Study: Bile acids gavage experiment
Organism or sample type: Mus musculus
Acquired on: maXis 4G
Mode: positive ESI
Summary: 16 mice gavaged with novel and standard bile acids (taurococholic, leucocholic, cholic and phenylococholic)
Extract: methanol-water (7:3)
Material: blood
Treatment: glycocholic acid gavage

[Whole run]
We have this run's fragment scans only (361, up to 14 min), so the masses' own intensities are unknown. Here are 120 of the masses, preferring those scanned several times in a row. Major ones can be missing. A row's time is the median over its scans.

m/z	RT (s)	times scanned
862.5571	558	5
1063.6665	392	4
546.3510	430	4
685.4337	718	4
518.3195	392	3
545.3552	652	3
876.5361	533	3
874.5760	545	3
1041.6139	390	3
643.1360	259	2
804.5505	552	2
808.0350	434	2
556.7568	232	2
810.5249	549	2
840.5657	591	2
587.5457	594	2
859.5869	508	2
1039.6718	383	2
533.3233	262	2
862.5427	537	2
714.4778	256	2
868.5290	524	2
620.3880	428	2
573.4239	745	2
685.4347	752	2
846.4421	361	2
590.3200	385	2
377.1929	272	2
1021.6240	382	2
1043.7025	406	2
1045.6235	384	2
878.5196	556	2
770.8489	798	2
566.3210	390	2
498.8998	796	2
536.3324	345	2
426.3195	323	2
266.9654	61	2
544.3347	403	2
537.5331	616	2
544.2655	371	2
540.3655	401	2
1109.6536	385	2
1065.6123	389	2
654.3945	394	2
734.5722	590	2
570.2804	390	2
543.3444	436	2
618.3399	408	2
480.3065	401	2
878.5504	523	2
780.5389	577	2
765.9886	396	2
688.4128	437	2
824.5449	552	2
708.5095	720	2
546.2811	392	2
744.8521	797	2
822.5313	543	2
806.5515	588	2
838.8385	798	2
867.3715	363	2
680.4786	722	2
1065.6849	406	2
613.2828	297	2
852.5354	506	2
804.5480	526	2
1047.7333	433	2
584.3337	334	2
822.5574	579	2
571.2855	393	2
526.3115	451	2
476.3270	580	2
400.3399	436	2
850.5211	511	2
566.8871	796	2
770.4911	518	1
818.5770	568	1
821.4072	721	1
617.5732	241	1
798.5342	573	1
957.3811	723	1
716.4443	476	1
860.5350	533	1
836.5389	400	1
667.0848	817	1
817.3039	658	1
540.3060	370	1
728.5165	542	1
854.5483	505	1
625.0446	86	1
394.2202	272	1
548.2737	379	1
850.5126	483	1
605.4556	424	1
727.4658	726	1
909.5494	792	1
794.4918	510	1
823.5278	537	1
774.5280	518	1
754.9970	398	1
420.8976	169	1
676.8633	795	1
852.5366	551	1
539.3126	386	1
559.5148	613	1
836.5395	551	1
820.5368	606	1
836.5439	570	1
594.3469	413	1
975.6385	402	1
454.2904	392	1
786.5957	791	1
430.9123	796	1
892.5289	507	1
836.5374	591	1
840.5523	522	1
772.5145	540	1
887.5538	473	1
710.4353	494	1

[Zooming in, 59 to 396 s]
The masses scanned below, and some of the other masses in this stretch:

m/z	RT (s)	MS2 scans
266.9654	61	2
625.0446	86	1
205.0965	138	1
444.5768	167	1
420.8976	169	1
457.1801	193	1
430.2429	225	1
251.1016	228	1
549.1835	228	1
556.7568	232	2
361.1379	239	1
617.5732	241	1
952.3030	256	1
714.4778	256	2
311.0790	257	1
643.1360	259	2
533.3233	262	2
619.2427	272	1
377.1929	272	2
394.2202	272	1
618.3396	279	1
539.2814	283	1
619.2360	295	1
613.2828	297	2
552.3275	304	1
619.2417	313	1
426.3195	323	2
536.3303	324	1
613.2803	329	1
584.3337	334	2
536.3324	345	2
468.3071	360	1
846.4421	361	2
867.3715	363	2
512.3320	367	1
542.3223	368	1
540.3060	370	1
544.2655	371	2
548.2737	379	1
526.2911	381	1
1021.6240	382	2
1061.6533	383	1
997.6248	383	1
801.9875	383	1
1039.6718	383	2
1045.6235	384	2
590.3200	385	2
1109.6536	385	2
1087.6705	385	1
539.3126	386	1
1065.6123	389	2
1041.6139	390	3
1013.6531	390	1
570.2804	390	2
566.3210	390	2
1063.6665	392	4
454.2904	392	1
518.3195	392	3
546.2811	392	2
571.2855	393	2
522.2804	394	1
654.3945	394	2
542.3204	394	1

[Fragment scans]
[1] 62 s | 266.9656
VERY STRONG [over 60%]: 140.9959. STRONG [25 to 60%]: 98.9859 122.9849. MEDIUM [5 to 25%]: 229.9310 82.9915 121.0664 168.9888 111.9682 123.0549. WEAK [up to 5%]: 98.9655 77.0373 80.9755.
Ion C3H9O10P2+, likely [M+H]+ of C3H8O10P2; structure open.
Candidates for C3H8O10P2 [M+H]+, with the chance of each:
0.49 1,3-Bisphosphoglyceric acid, O=C(OP(=O)(O)O)C(O)COP(=O)(O)O
0.12 2,3-Bisphosphoglyceric acid, O=C(O)C(COP(=O)(O)O)OP(=O)(O)O
0.08 phosphono 3-hydroxy-2-phosphonooxypropanoate, O=C(OP(=O)(O)O)C(CO)OP(=O)(O)O
0.04 O=C(O)C(O)COP(=O)(O)OP(=O)(O)O
0.27 other
Peak formulas, by exact mass:
122.9849 C2H4O4P+
140.9959 C2H6O5P+
168.9888 C3H6O6P+ loss of H3PO4

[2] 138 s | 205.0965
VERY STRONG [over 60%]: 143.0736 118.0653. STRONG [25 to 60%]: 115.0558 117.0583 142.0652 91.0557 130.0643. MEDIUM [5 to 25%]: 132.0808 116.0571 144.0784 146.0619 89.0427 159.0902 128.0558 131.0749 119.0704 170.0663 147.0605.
Ion C11H13N2O2+, likely [M+H]+ of C11H12N2O2; structure open. Likely class: Indoles and derivatives.
Candidates for C11H12N2O2 [M+H]+, with the chance of each:
0.16 Tryptophan, NC(Cc1c[nH]c2ccccc12)C(=O)O
0.84 other
Peak formulas, by exact mass:
117.0583 C8H7N+•
118.0653 C8H8N+ loss of C3H5NO2
130.0643 C9H8N+ loss of C2H5NO2
132.0808 C9H10N+ loss of C2H3NO2
142.0652 C10H8N+ loss of CH5NO2
143.0736 C10H9N+•

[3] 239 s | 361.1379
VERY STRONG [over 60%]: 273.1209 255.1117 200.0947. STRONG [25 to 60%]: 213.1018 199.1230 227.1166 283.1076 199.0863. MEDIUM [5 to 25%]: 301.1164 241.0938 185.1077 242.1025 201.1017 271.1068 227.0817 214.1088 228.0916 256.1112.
Tentative composition C18H21N2O6+.
Peak formulas, by exact mass:
185.1077 C12H13N2+
199.0863 C12H11N2O+
199.1230 C13H15N2+
200.0947 C12H12N2O+•
201.1017 C12H13N2O+
213.1018 C13H13N2O+
214.1088 C10H16NO4+
227.0817 C13H11N2O2+
227.1166 C14H15N2O+
241.0938 C11H15NO5+•
242.1025 C11H16NO5+
255.1117 C15H15N2O2+
256.1112 C16H16O3+•
271.1068 C15H15N2O3+ loss of C3H6O3
283.1076 C16H15N2O3+ loss of C2H6O3
301.1164 C16H17N2O4+ loss of C2H4O2

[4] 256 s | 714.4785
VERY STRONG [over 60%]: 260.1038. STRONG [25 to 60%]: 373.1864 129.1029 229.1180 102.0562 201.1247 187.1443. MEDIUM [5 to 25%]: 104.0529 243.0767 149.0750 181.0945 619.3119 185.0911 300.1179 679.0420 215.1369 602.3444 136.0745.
Low-mass fragments fit 102.0562 C4H8NO2+.

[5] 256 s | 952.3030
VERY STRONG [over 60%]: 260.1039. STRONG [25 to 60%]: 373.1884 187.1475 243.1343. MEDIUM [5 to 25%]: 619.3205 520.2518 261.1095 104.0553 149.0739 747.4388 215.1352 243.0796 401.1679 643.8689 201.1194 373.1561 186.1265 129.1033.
Low-mass fragments fit 129.1033 C6H13N2O+.

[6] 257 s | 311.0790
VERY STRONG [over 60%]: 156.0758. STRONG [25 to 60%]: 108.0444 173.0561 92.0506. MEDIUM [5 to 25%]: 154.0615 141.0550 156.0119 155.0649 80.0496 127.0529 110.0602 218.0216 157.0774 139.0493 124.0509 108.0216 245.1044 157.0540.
C12H14N4O4S, [M+H]+: Sulfadimethoxine or an isomer (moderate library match). COc1cc(NS(=O)(=O)c2ccc(N)cc2)nc(OC)n1 Alternative with the same formula: Sulfadoxine (COc1ncnc(NS(=O)(=O)c2ccc(N)cc2)c1OC). Class: Benzenoids / Benzene and substituted derivatives.
Peak formulas, by exact mass:
80.0496 C5H6N+
92.0506 C6H6N+
108.0444 C6H6NO+
124.0509 C5H6N3O+
141.0550 C7H9O3+
154.0615 C6H8N3O2+
155.0649 C7H11N2S+
156.0119 C6H6NO2S+
156.0758 C6H10N3O2+
173.0561 C6H9N2O4+
245.1044 C12H13N4O2+ loss of H2O2S

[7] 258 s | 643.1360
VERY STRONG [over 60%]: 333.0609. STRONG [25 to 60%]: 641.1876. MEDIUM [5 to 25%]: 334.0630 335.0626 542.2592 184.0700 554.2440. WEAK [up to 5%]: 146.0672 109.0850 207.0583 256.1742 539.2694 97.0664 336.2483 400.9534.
Elutes with scan 6, and together they fit one molecule, C12H14N4O4S, as [M+H]+ there and [2M+Na]+ here. So this ion is probably C24H28N8NaO8S2+.

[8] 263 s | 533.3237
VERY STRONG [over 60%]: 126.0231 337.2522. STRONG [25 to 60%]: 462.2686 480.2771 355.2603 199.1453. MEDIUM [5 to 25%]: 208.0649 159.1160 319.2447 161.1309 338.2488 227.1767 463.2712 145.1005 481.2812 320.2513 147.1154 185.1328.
[M+NH4]+ of C26H45NO7S; best candidate, uncertain: taurohyocholic acid, CC(CCC(=O)NCCS(=O)(=O)O)C1CCC2C3C(O)C(O)C4CC(O)CCC4(C)C3CCC12C. Likely class: Steroids and steroid derivatives.
Candidates for C26H45NO7S [M+NH4]+, with the chance of each:
0.66 taurohyocholic acid, CC(CCC(=O)NCCS(=O)(=O)O)C1CCC2C3C(O)C(O)C4CC(O)CCC4(C)C3CCC12C
0.05 CC(CCC(=O)NCCS(=O)(=O)O)C1CCC2C3(O)CCC4CC(O)CCC4(C)C3CC(O)C12C
0.29 other
Peak formulas, by exact mass:
126.0231 C2H8NO3S+
145.1005 C11H13+
159.1160 C12H15+
185.1328 C14H17+
199.1453 C10H19N2O2+
208.0649 C7H14NO4S+
227.1767 C12H23N2O2+
338.2488 C23H32NO+
355.2603 C19H35N2O4+
462.2686 C26H40NO4S+
480.2771 C26H42NO5S+ loss of 2 H2O + NH3

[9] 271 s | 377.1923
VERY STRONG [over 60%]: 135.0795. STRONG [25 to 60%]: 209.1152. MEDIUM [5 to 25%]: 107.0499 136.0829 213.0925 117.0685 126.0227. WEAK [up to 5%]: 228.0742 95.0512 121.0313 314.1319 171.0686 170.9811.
Tentative composition C21H29O6+. Another ion of the same compound would help confirm this.
Peak formulas, by exact mass:
107.0499 C7H7O+
135.0795 C9H11O+
213.0925 C14H13O2+

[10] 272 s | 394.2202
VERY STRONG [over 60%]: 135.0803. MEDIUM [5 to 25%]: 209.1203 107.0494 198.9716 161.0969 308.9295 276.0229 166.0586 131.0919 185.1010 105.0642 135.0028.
The ion is C21H32NO6+. Likely class: Benzene and substituted derivatives.
Peak formulas, by exact mass:
107.0494 C7H7O+
135.0803 C9H11O+
161.0969 C11H13O+
209.1203 C15H15N+•

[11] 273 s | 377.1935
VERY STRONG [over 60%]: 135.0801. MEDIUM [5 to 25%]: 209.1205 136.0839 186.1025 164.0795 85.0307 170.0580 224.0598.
[M+H]+ of C21H28O6; best candidate, uncertain: Bisphenol A bis(2,3-dihydroxypropyl) ether, CC(C)(c1ccc(OCC(O)CO)cc1)c1ccc(OCC(O)CO)cc1. Another ion of the same compound would help confirm this.
Peak formulas, by exact mass:
135.0801 C9H11O+

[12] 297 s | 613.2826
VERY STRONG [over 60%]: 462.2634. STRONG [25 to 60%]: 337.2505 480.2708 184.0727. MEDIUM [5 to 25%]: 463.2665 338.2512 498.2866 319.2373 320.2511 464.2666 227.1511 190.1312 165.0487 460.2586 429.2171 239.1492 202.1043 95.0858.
[M+NH4]+ of C26H45NO10S2; a weak lead is 3-Sulfocholyltaurine, CC(CCC(=O)NCCS(=O)(=O)O)C1CCC2C3C(O)CC4CC(OS(=O)(=O)O)CCC4(C)C3CC(O)C12C or something close to it. Likely class: Steroids and steroid derivatives. A better scan would help confirm this.
Candidates for C26H45NO10S2 [M+NH4]+, with the chance of each:
0.22 3-Sulfocholyltaurine, CC(CCC(=O)NCCS(=O)(=O)O)C1CCC2C3C(O)CC4CC(OS(=O)(=O)O)CCC4(C)C3CC(O)C12C
0.11 CC(CCC(=O)NCCS(=O)(=O)O)C1CCC2C3C(OS(=O)(=O)O)CC4CC(O)CCC4(C)C3CC(O)C12C
0.67 other
Peak formulas, by exact mass:
95.0858 C7H11+
165.0487 C8H9N2S+
239.1492 C10H23O6+
319.2373 C19H31N2O2+
429.2171 C18H37O9S+

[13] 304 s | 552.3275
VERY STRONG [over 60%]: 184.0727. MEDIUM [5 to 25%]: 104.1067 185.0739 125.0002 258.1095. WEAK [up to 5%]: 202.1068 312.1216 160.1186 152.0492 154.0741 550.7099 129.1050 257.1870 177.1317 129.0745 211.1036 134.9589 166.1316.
Tentatively the lipid LPC 18:2;O2 (C26H50NO9P, [M+H]+).
Peak formulas, by exact mass:
104.1067 C5H14NO+
125.0002 C2H6O4P+
202.1068 C9H16NO4+
258.1095 C8H21NO6P+

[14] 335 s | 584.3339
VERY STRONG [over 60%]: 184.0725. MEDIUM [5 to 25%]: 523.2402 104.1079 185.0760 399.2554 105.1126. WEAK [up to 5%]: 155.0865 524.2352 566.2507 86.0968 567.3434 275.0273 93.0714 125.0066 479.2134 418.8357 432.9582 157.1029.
Tentatively the lipid PC 22:5 (C30H50NO8P, [M+H]+). A better scan would help confirm this.
Peak formulas, by exact mass:
86.0968 C5H12N+
104.1079 C5H14NO+
155.0865 C12H11+
399.2554 C25H35O4+

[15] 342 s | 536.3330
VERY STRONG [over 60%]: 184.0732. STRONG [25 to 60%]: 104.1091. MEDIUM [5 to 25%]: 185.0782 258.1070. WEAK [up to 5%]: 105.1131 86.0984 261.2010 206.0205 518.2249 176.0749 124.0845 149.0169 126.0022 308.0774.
Likely the lipid PC 18:1 (C26H50NO8P, [M+H]+). A better scan would help confirm this.
Peak formulas, by exact mass:
206.0205 C6H9NO5P+

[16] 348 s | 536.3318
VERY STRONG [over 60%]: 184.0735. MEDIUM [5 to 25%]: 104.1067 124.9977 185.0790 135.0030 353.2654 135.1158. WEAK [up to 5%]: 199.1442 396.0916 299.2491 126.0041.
Likely the lipid PC 18:1 (C26H50NO8P, [M+H]+).
Peak formulas, by exact mass:
104.1067 C5H14NO+
135.1158 C10H15+

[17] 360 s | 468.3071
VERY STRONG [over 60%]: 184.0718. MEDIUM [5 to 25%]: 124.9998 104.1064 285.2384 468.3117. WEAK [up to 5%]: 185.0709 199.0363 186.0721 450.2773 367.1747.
lysophosphatidylcholine; LPC 14:0; C22H46NO7P; [M+H]+.
Peak formulas, by exact mass:
104.1064 C5H14NO+
124.9998 C2H6O4P+
468.3117 C22H47NO7P+ precursor

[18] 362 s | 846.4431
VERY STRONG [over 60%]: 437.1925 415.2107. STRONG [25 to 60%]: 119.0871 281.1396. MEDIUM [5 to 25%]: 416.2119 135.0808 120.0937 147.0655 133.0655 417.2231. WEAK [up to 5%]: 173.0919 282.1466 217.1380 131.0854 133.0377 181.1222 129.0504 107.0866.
Tentative composition C48H64NO12+. Another ion of the same compound would help confirm this.
Peak formulas, by exact mass:
107.0866 C8H11+
120.0937 C9H12+•
131.0854 C10H11+
133.0655 C9H9O+
135.0808 C9H11O+
147.0655 C6H11O4+
181.1222 C11H17O2+
281.1396 C15H21O5+
415.2107 C24H31O6+
417.2231 C31H29O+
437.1925 C33H25O+

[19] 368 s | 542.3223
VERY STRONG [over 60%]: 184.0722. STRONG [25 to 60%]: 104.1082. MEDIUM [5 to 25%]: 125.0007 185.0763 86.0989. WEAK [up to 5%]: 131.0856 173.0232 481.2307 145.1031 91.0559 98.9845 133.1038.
[M+H]+ of LPC 20:5, C28H48NO7P (rule-based lipid annotation). The chain is known only by its carbons and double bonds.
Peak formulas, by exact mass:
104.1082 C5H14NO+
125.0007 C2H6O4P+

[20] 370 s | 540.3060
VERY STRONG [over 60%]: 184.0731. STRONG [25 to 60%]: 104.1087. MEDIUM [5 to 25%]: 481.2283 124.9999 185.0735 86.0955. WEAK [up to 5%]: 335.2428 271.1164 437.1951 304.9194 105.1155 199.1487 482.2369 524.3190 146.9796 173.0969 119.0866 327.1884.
The ion is C26H48NNaO7P+. Likely class: Glycerophospholipids.
Peak formulas, by exact mass:
86.0955 C5H12N+

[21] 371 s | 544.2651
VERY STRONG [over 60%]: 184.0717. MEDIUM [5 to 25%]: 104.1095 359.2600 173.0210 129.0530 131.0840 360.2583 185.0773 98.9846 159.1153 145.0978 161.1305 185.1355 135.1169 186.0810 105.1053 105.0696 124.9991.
Tentative composition C26H43NO9P+. A better scan would help confirm this.

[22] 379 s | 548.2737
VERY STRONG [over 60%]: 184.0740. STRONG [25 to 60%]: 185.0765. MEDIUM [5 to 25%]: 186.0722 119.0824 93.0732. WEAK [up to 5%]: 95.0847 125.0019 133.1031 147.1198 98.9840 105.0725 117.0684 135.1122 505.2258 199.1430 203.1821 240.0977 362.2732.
The ion is C27H44NNaO7P+. Another ion of the same compound would help confirm this.
Peak formulas, by exact mass:
95.0847 C7H11+

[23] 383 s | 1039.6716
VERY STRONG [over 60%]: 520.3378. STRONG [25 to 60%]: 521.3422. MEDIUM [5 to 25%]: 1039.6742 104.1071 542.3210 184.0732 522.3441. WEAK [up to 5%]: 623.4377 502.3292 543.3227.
Tentative composition C52H101N2O14P2+. Some main peaks are unassigned, so the spectrum may be mixed.

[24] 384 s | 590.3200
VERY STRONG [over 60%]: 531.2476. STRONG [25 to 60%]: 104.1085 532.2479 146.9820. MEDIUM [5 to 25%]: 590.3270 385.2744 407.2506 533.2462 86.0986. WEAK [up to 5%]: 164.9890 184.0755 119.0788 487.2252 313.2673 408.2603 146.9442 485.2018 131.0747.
Tentatively the lipid LPC 22:6 (C30H50NO7P, [M+Na]+).
Peak formulas, by exact mass:
146.9820 C2H5NaO4P+
531.2476 C27H41NaO7P+ loss of C3H9N
590.3270 C30H50NNaO7P+ precursor

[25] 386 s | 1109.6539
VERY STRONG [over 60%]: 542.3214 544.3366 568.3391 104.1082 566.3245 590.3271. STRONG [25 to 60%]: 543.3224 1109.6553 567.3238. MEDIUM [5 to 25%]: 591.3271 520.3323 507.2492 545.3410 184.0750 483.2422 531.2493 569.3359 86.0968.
Tentative composition C56H100N2NaO14P2+. A better scan would help confirm this. Some main peaks are unassigned, so the spectrum may be mixed.

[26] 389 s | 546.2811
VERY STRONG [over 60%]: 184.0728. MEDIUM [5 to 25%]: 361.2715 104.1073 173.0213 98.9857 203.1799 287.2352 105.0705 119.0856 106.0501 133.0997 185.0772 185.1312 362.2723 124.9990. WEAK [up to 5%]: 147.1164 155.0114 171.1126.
Ion C26H45NO9P+, likely [M+H]+ of C26H44NO9P; structure open. Likely class: Glycerophospholipids.
Peak formulas, by exact mass:
104.1073 C5H14NO+
105.0705 C8H9+
106.0501 C3H8NO3+
119.0856 C9H11+
124.9990 C2H6O4P+
147.1164 C11H15+
155.0114 C3H8O5P+
173.0213 C3H10O6P+
203.1799 C15H23+
287.2352 C20H31O+
361.2715 C23H37O3+

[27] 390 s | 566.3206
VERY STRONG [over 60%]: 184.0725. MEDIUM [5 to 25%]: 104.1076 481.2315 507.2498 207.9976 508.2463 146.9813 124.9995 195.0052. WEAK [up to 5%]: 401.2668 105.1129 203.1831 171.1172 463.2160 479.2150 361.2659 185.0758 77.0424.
The ion is C28H50NNaO7P+. Likely class: Glycerophospholipids.
Peak formulas, by exact mass:
104.1076 C5H14NO+
146.9813 C2H5NaO4P+
171.1172 C13H15+
207.9976 C3H8NNaO6P+
479.2150 C23H37NaO7P+ loss of C5H13N
481.2315 C23H39NaO7P+ loss of C5H11N
507.2498 C25H41NaO7P+ loss of C3H9N
508.2463 C24H40NNaO7P+ loss of C4H10

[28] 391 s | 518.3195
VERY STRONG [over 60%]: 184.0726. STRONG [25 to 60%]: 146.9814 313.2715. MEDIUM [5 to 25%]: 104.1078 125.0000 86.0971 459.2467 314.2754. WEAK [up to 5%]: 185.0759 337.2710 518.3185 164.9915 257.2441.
The ion is C24H50NNaO7P+. Likely class: Glycerophospholipids.
Peak formulas, by exact mass:
86.0971 C5H12N+
104.1078 C5H14NO+
146.9814 C2H5NaO4P+
459.2467 C21H41NaO7P+ loss of C3H9N
518.3185 C24H50NNaO7P+ precursor

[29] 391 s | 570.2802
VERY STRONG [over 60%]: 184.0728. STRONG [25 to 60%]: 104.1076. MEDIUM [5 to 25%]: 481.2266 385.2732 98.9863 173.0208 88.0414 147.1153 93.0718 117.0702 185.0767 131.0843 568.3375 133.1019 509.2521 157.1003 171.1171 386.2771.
Ion C28H45NO9P+, likely [M+H]+ of C28H44NO9P; structure open. Likely class: Glycerophospholipids.
Peak formulas, by exact mass:
104.1076 C5H14NO+
117.0702 C9H9+
133.1019 C10H13+
157.1003 C12H13+
171.1171 C13H15+
173.0208 C3H10O6P+
481.2266 C24H36NO7P+•

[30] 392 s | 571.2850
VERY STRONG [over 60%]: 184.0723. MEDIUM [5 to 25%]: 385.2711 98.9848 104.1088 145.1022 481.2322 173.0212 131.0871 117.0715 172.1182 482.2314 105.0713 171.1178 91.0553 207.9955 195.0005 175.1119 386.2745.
Tentative composition C28H45NO9P+. What was isolated is the M+1 isotope of that ion.

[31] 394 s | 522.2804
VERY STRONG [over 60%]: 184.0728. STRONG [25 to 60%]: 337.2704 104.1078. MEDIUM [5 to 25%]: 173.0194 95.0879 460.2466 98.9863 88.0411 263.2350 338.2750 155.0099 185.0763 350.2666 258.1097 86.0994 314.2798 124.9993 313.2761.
Tentatively the lipid LPS 18:2 (C24H44NO9P, [M+H]+).
Peak formulas, by exact mass:
104.1078 C5H14NO+
124.9993 C2H6O4P+
155.0099 C3H8O5P+
258.1097 C8H21NO6P+
313.2761 C19H37O3+
460.2466 C22H39NO7P+ loss of C2H6O2

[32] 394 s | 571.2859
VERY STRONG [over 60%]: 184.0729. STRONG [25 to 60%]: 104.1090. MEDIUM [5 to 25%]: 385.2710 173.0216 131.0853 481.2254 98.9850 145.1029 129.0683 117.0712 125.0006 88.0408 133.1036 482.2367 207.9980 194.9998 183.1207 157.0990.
Low-mass fragments fit 131.0853 C10H11+, 117.0712 C9H9+.

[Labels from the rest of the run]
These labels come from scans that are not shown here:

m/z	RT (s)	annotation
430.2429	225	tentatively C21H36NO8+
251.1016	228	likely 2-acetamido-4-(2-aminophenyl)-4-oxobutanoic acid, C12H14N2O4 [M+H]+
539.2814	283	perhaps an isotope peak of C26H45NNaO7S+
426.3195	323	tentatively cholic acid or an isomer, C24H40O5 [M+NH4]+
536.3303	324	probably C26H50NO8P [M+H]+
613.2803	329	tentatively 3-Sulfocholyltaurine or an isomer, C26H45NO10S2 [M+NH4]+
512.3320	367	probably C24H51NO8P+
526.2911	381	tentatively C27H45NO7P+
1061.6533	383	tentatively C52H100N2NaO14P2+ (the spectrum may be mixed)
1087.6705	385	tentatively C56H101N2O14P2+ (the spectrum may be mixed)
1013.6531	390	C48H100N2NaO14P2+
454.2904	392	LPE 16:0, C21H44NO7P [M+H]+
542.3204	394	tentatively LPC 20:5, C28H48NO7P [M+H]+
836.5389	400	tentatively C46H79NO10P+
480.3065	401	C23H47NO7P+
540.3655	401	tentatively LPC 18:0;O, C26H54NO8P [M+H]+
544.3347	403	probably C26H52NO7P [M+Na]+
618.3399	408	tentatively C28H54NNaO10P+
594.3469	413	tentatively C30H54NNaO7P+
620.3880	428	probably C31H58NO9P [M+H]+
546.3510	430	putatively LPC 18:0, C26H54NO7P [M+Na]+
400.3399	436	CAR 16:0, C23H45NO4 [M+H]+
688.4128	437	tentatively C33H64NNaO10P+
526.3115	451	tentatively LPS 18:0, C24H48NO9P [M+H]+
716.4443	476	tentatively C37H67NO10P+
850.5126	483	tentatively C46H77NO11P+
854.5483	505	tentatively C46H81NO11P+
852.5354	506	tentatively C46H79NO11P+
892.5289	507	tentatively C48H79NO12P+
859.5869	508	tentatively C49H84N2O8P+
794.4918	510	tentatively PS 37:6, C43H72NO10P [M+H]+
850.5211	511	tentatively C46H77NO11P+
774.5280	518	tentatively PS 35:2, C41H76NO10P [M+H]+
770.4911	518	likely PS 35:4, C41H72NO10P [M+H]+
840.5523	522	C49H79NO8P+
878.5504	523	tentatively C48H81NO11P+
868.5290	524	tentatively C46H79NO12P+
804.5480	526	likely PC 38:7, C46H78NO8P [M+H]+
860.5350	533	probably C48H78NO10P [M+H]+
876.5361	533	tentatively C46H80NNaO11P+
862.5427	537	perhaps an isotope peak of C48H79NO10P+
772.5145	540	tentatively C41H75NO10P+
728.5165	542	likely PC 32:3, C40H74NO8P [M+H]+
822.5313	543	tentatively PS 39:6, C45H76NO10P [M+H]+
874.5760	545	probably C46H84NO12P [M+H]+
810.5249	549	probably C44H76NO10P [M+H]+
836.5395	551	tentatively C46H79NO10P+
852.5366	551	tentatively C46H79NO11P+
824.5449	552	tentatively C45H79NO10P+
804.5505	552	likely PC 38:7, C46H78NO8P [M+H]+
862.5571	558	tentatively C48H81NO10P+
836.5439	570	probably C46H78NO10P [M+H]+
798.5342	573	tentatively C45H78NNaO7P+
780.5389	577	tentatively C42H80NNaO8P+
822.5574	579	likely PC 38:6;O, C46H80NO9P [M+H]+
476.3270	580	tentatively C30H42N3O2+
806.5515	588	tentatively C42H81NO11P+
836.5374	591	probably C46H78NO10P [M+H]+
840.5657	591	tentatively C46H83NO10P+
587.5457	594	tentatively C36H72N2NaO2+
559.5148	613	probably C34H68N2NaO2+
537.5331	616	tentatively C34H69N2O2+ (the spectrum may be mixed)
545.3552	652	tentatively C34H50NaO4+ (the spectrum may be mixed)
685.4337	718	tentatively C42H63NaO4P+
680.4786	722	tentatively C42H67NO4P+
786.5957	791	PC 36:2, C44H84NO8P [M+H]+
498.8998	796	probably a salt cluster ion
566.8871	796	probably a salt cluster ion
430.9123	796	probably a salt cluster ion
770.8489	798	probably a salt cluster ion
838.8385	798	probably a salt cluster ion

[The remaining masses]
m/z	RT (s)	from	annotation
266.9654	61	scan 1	probably C3H8O10P2 [M+H]+
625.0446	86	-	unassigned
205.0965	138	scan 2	probably C11H12N2O2 [M+H]+
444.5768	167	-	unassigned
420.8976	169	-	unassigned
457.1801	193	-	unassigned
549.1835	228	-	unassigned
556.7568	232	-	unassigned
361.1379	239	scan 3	tentatively C18H21N2O6+
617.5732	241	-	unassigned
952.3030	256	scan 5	unassigned
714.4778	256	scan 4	unassigned
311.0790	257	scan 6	tentatively Sulfadimethoxine or an isomer, C12H14N4O4S [M+H]+, often an added standard
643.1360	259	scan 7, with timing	probably [2M+Na]+ of the molecule that gives 311.0790 (tentatively Sulfadimethoxine or an isomer), often an added standard
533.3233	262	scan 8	tentatively taurohyocholic acid, C26H45NO7S [M+NH4]+
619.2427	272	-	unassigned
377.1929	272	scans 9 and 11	tentatively Bisphenol A bis(2,3-dihydroxypropyl) ether, C21H28O6 [M+H]+, usually a lab contaminant
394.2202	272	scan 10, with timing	probably [M+NH4]+ of the molecule that gives 377.1929 (tentatively Bisphenol A bis(2,3-dihydroxypropyl) ether), usually a lab contaminant
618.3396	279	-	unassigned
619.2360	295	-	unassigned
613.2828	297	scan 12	tentatively 3-Sulfocholyltaurine or an isomer, C26H45NO10S2 [M+NH4]+
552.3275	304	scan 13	tentatively LPC 18:2;O2, C26H50NO9P [M+H]+
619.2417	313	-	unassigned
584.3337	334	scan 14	tentatively PC 22:5, C30H50NO8P [M+H]+
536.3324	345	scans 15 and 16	likely PC 18:1, C26H50NO8P [M+H]+
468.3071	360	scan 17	LPC 14:0, C22H46NO7P [M+H]+
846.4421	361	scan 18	tentatively C48H64NO12+
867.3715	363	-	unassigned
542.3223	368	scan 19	LPC 20:5, C28H48NO7P [M+H]+
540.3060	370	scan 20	C26H48NNaO7P+
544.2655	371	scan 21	tentatively C26H43NO9P+
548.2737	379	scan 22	probably C27H44NNaO7P+
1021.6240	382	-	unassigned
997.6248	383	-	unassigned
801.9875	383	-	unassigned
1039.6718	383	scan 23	tentatively C52H101N2O14P2+ (the spectrum may be mixed)
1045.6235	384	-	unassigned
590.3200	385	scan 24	tentatively LPC 22:6, C30H50NO7P [M+Na]+
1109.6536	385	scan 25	tentatively C56H100N2NaO14P2+ (the spectrum may be mixed)
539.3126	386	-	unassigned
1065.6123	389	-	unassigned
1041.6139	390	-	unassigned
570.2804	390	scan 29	probably C28H44NO9P [M+H]+
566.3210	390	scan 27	C28H50NNaO7P+
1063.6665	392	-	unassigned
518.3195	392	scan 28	C24H50NNaO7P+
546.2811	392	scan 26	probably C26H44NO9P [M+H]+
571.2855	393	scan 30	perhaps an isotope peak of C28H45NO9P+
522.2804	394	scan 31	tentatively LPS 18:2, C24H44NO9P [M+H]+
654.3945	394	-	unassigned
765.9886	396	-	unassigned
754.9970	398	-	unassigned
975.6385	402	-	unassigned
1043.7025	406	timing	probably [2M+H]+ of the molecule that gives 544.3347 (C26H52NO7P)
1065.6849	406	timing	probably [2M+Na]+ of the molecule that gives 544.3347 (C26H52NO7P)
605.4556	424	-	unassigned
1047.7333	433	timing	probably [2M+H]+ of the molecule that gives 546.3510 (putatively LPC 18:0)
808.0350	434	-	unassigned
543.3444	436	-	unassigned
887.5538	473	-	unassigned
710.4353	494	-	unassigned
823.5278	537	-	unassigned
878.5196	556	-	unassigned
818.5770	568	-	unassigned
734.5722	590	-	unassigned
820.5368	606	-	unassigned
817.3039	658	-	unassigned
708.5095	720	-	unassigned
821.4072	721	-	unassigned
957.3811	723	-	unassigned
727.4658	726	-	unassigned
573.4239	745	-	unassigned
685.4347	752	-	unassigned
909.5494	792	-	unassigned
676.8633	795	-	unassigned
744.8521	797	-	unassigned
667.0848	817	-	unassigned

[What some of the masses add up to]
- At 257 s, 2 masses probably come from one molecule, tentatively Sulfadimethoxine or an isomer (C12H14N4O4S), often an added standard: 311.0790 [M+H]+ and 643.1360 [2M+Na]+.
- At 272 s, 2 masses probably come from one molecule, tentatively Bisphenol A bis(2,3-dihydroxypropyl) ether (C21H28O6), usually a lab contaminant: 377.1929 [M+H]+ and 394.2202 [M+NH4]+.
- At 403 s, 3 masses probably come from one molecule, C26H52NO7P: 544.3347 [M+Na]+, 1043.7025 [2M+H]+ and 1065.6849 [2M+Na]+.
- At 430 s, 2 masses probably come from one molecule, putatively LPC 18:0 (C26H54NO7P): 546.3510 [M+Na]+ and 1047.7333 [2M+H]+.